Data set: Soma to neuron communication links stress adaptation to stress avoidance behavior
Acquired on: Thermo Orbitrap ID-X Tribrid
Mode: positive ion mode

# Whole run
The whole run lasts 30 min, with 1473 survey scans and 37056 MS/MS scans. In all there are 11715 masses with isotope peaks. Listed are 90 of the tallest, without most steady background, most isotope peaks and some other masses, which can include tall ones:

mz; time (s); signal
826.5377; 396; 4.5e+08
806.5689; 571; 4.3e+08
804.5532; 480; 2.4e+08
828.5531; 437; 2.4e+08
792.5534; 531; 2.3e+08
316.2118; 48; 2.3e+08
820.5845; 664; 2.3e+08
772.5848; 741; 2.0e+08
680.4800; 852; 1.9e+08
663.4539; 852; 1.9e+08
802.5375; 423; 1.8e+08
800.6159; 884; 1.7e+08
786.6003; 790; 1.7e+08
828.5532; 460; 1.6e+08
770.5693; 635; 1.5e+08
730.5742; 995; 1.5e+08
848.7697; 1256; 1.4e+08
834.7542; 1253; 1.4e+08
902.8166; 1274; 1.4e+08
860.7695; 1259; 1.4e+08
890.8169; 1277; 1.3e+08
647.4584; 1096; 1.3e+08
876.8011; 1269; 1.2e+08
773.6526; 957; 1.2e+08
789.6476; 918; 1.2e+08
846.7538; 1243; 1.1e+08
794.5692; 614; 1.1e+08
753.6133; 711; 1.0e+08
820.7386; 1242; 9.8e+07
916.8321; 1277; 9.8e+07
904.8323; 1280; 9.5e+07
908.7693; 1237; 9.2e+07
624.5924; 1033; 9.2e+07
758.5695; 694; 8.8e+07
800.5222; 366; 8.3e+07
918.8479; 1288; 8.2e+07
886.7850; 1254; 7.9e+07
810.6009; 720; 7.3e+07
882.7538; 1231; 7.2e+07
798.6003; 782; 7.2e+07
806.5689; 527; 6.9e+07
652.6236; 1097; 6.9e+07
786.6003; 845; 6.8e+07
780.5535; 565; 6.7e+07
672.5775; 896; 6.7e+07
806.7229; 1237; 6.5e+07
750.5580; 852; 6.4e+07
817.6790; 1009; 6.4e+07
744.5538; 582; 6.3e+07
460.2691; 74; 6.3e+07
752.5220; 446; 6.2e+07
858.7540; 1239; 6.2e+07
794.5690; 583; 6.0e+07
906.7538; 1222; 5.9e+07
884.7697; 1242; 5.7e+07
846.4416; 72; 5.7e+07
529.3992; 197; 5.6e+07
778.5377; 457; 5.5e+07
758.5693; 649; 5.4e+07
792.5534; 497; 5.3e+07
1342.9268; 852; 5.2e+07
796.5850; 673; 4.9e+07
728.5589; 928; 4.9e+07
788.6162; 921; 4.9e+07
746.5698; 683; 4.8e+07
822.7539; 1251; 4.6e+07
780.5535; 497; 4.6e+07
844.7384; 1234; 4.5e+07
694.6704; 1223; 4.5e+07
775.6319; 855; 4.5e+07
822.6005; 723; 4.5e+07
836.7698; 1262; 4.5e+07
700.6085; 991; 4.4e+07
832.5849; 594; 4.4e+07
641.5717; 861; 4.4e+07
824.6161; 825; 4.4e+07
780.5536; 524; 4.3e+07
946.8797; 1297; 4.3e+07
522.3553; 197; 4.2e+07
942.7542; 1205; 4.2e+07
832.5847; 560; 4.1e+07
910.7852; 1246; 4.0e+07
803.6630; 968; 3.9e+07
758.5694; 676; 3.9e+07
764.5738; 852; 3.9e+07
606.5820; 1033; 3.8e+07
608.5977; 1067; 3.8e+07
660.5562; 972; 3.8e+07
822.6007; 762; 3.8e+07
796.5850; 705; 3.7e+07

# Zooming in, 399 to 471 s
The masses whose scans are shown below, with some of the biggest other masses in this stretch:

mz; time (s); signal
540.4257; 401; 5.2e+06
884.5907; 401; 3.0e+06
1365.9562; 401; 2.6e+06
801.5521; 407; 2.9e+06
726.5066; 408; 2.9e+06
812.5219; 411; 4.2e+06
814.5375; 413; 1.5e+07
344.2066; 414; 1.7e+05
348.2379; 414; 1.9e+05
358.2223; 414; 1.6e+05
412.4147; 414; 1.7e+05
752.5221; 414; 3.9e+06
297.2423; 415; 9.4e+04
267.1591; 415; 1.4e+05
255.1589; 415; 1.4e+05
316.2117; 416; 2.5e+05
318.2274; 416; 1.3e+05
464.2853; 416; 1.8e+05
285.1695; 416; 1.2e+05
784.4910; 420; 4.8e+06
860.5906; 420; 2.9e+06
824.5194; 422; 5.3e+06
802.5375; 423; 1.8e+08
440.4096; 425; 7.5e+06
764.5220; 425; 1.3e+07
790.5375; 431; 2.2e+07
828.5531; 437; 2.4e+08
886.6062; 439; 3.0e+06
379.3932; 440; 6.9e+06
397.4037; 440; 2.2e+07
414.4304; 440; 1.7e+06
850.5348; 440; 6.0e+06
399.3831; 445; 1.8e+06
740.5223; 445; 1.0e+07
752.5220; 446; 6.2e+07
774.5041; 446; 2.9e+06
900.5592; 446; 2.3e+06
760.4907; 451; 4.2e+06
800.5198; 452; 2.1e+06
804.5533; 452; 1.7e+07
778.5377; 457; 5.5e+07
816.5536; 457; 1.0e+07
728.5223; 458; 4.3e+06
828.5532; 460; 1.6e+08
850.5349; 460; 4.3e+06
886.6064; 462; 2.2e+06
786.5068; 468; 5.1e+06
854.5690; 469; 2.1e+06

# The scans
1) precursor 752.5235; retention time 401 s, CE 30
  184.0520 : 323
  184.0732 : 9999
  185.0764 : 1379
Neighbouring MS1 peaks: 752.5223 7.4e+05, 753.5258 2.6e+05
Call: [M+H]+ of PC 34:5, C42H74NO8P (rule-based lipid annotation). Only the total of carbons and double bonds is known.
Fragment ions:
184.0732: C5H15NO4P+

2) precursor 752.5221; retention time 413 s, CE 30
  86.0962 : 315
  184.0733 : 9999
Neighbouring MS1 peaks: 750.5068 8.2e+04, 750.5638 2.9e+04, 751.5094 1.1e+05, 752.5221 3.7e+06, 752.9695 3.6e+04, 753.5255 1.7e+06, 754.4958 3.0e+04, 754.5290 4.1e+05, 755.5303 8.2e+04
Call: C42H75NO8P+; most likely C42H74NO8P as [M+H]+. No structure assigned. Class: Glycerophospholipids.
Fragment ions:
184.0733: C5H15NO4P+

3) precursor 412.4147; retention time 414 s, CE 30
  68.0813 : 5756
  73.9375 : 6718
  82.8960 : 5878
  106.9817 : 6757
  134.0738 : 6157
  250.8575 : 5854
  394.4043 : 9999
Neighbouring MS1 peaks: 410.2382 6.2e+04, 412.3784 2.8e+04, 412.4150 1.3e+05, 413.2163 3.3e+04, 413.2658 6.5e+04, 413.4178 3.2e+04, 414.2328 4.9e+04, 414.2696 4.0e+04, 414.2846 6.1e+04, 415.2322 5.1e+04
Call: Best ion formula, uncertain: C26H54NO2+. Much of the strong signal is not assigned to this ion.

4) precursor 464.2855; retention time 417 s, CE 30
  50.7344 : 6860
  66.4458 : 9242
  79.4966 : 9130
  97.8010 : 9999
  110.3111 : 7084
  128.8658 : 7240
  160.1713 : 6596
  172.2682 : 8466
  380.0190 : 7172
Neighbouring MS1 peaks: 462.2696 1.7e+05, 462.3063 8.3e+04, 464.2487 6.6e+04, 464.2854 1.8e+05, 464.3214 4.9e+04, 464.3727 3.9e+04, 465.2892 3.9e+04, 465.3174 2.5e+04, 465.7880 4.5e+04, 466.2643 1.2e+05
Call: Best ion formula, uncertain: C22H42NO9+. This ion alone may not settle the call. Much of the strong signal is not assigned to this ion.

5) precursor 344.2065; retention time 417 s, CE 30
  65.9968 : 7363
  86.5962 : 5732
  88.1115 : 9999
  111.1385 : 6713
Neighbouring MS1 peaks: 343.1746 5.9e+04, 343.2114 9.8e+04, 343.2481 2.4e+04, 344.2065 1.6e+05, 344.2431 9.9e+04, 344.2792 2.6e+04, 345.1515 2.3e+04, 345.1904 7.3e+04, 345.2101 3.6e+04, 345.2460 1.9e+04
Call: Best ion formula, uncertain: C17H30NO6+. This ion alone may not settle the call.
Fragment ions:
88.1115: C5H14N+
65.9968: C3NO+

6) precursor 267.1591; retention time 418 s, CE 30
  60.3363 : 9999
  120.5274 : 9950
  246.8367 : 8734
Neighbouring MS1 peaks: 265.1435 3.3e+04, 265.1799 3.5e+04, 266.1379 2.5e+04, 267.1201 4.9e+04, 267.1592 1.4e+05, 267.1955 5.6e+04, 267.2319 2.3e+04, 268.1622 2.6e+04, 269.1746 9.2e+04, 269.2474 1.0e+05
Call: Composition C15H23O4+; not identified further. A better scan would help confirm this. Much of the strong signal is not assigned to this ion.

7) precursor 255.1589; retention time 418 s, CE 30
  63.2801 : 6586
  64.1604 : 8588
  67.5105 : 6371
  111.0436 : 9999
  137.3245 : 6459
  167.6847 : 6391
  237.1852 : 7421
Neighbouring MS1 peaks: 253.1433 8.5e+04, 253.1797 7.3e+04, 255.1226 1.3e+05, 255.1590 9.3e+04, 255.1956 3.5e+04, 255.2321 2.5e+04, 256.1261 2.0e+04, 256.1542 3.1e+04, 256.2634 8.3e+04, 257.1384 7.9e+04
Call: Best ion formula, uncertain: C14H23O4+. A better scan would help confirm this. Much of the strong signal is not assigned to this ion. The spectrum may be mixed.

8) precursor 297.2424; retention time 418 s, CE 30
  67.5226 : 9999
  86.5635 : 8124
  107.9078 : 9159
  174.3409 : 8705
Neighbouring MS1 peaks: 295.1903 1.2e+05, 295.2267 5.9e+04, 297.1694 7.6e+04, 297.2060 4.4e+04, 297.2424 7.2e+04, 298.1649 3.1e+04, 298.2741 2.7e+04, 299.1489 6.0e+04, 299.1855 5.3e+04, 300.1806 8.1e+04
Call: Composition C18H33O3+; not identified further. A better scan would help confirm this. Much of the strong signal is not assigned to this ion. The spectrum may be mixed.

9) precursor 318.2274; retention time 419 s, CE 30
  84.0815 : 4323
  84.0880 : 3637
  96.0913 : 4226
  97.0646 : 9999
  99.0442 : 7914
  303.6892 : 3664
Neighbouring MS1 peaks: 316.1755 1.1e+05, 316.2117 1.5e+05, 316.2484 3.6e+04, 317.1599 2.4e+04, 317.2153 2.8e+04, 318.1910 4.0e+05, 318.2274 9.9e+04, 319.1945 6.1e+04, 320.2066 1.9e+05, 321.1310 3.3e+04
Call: Best ion formula, uncertain: C16H32NO5+. A better scan would help confirm this. The spectrum may be mixed.
Fragment ions:
99.0442: C5H7O2+
97.0646: C6H9O+
84.0815: C5H10N+

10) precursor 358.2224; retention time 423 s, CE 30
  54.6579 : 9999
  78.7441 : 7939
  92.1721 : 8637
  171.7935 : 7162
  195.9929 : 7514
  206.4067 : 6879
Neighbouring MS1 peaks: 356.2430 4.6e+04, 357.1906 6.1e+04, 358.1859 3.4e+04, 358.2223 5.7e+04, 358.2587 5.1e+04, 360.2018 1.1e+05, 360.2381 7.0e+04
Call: Best ion formula, uncertain: C18H32NO6+. A better scan would help confirm this. Much of the strong signal is not assigned to this ion. The spectrum may be mixed.

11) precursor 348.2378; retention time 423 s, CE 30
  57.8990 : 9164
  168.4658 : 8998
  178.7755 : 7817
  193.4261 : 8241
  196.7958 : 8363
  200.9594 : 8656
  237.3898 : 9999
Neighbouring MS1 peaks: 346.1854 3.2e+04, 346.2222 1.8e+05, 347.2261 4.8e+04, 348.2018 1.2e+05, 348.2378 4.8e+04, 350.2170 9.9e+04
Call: Best ion formula, uncertain: C17H34NO6+. A better scan would help confirm this. Much of the strong signal is not assigned to this ion. The spectrum may be mixed.

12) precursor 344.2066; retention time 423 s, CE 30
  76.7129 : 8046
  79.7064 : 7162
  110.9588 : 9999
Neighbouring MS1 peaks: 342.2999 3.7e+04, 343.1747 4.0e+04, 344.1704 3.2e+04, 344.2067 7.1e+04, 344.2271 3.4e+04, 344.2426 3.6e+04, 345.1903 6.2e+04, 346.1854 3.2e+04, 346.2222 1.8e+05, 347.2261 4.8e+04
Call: Best ion formula, uncertain: C17H30NO6+. This ion alone may not settle the call. Much of the strong signal is not assigned to this ion. The spectrum may be mixed.

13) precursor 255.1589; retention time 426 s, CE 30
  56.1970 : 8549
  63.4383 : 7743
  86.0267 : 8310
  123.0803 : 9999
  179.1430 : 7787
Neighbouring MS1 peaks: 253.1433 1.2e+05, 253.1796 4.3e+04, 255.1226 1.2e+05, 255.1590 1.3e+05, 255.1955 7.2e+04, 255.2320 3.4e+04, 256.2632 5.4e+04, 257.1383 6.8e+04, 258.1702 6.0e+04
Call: Best ion formula, uncertain: C14H23O4+. A better scan would help confirm this. Much of the strong signal is not assigned to this ion. The spectrum may be mixed.

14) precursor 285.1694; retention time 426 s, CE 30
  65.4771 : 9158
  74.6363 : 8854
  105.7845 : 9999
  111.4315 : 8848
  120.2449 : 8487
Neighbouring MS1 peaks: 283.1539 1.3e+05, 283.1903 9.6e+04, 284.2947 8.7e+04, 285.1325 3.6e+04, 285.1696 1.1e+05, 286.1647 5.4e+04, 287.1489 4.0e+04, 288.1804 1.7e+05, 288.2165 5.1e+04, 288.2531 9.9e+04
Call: Best ion formula, uncertain: C15H25O5+. A better scan would help confirm this. Much of the strong signal is not assigned to this ion.

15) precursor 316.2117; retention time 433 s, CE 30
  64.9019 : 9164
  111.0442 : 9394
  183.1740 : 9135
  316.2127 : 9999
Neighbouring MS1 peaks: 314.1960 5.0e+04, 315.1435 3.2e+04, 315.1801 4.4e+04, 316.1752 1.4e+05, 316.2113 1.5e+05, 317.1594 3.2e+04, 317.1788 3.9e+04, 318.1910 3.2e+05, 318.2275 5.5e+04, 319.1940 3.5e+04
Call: Best ion formula, uncertain: C16H30NO5+.
Fragment ions:
316.2127: precursor
183.1740: C12H23O+
111.0442: C6H7O2+

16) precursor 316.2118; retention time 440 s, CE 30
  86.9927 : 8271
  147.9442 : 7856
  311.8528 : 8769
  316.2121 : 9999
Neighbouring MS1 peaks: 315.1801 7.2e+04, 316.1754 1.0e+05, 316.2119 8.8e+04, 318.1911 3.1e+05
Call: Best ion formula, uncertain: C16H30NO5+. A better scan would help confirm this. Much of the strong signal is not assigned to this ion. The spectrum may be mixed.

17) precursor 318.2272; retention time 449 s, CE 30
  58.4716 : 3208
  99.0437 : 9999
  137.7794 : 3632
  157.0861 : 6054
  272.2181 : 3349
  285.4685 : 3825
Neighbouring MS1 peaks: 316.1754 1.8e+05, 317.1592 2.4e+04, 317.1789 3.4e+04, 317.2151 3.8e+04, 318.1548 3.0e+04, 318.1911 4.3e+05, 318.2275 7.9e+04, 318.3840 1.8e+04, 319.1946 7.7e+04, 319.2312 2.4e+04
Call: Best ion formula, uncertain: C16H32NO5+. A better scan would help confirm this. The spectrum may be mixed.
Fragment ions:
157.0861: C8H13O3+
99.0437: C5H7O2+

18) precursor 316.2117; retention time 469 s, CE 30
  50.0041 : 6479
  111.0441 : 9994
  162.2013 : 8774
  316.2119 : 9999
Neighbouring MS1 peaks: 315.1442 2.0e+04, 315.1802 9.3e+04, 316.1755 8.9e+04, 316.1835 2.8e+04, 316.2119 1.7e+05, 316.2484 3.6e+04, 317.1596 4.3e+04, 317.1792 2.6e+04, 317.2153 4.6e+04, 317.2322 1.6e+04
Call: Best ion formula, uncertain: C16H30NO5+. A better scan would help confirm this.

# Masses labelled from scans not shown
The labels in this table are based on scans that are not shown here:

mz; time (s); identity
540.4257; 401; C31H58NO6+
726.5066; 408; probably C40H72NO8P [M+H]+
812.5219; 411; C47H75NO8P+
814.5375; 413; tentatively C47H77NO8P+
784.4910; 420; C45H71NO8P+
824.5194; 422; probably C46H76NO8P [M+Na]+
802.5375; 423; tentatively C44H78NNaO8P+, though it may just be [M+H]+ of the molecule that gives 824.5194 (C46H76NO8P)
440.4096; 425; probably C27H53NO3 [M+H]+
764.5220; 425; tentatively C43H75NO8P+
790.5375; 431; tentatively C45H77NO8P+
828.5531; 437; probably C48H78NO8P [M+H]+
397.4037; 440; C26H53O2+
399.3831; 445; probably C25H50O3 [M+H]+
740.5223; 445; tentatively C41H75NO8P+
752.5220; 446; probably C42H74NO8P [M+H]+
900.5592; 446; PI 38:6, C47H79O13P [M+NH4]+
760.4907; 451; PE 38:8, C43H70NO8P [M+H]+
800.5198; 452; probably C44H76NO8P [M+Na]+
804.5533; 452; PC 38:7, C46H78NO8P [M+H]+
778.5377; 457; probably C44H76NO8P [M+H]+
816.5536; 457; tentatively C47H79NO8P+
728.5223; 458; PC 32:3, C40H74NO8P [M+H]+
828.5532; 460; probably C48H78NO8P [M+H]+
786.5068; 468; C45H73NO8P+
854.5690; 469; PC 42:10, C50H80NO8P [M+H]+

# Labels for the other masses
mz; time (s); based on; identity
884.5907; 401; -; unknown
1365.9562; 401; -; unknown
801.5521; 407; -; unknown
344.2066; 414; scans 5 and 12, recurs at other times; tentatively C17H30NO6+ (perhaps background, or a peak's tail)
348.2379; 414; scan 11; tentatively C17H34NO6+ (the spectrum may be mixed)
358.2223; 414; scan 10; tentatively C18H32NO6+ (the spectrum may be mixed)
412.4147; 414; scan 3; tentatively C26H54NO2+ (the spectrum may be mixed)
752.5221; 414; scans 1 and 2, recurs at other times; PC 34:5, C42H74NO8P [M+H]+ (perhaps background, or a peak's tail)
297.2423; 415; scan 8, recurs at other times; probably C18H33O3+ (the spectrum may be mixed) (perhaps background, or a peak's tail)
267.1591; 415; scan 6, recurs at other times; probably C15H23O4+ (the spectrum may be mixed) (perhaps background, or a peak's tail)
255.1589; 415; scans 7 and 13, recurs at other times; tentatively C14H23O4+ (the spectrum may be mixed) (perhaps background, or a peak's tail)
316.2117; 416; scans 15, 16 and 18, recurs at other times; tentatively C16H30NO5+ (perhaps background, or a peak's tail)
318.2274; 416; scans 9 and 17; tentatively C16H32NO5+ (the spectrum may be mixed)
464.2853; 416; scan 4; tentatively C22H42NO9+ (the spectrum may be mixed)
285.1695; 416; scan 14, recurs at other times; tentatively C15H25O5+ (the spectrum may be mixed) (perhaps background, or a peak's tail)
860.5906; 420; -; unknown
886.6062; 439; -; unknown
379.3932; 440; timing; probably [M+H-H2O]+ of the molecule that gives 397.4037 (C26H52O2)
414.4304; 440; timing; probably [M+NH4]+ of the molecule that gives 397.4037 (C26H52O2)
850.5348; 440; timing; probably [M+Na]+ of the molecule that gives 828.5531 (C48H78NO8P)
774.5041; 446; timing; probably [M+Na]+ of the molecule that gives 752.5220 (C42H74NO8P)
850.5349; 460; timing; probably [M+Na]+ of the molecule that gives 828.5532 (C48H78NO8P)
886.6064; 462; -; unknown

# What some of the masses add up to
- At 437 s, 2 masses probably come from one molecule, C48H78NO8P: 828.5531 [M+H]+ and 850.5348 [M+Na]+.
- At 440 s, 3 masses probably come from one molecule, C26H52O2: 397.4037 [M+H]+, 414.4304 [M+NH4]+ and 379.3932 [M+H-H2O]+.
- At 446 s, 2 masses probably come from one molecule, C42H74NO8P: 752.5220 [M+H]+ and 774.5041 [M+Na]+.
- At 460 s, 2 masses probably come from one molecule, C48H78NO8P: 828.5532 [M+H]+ and 850.5349 [M+Na]+.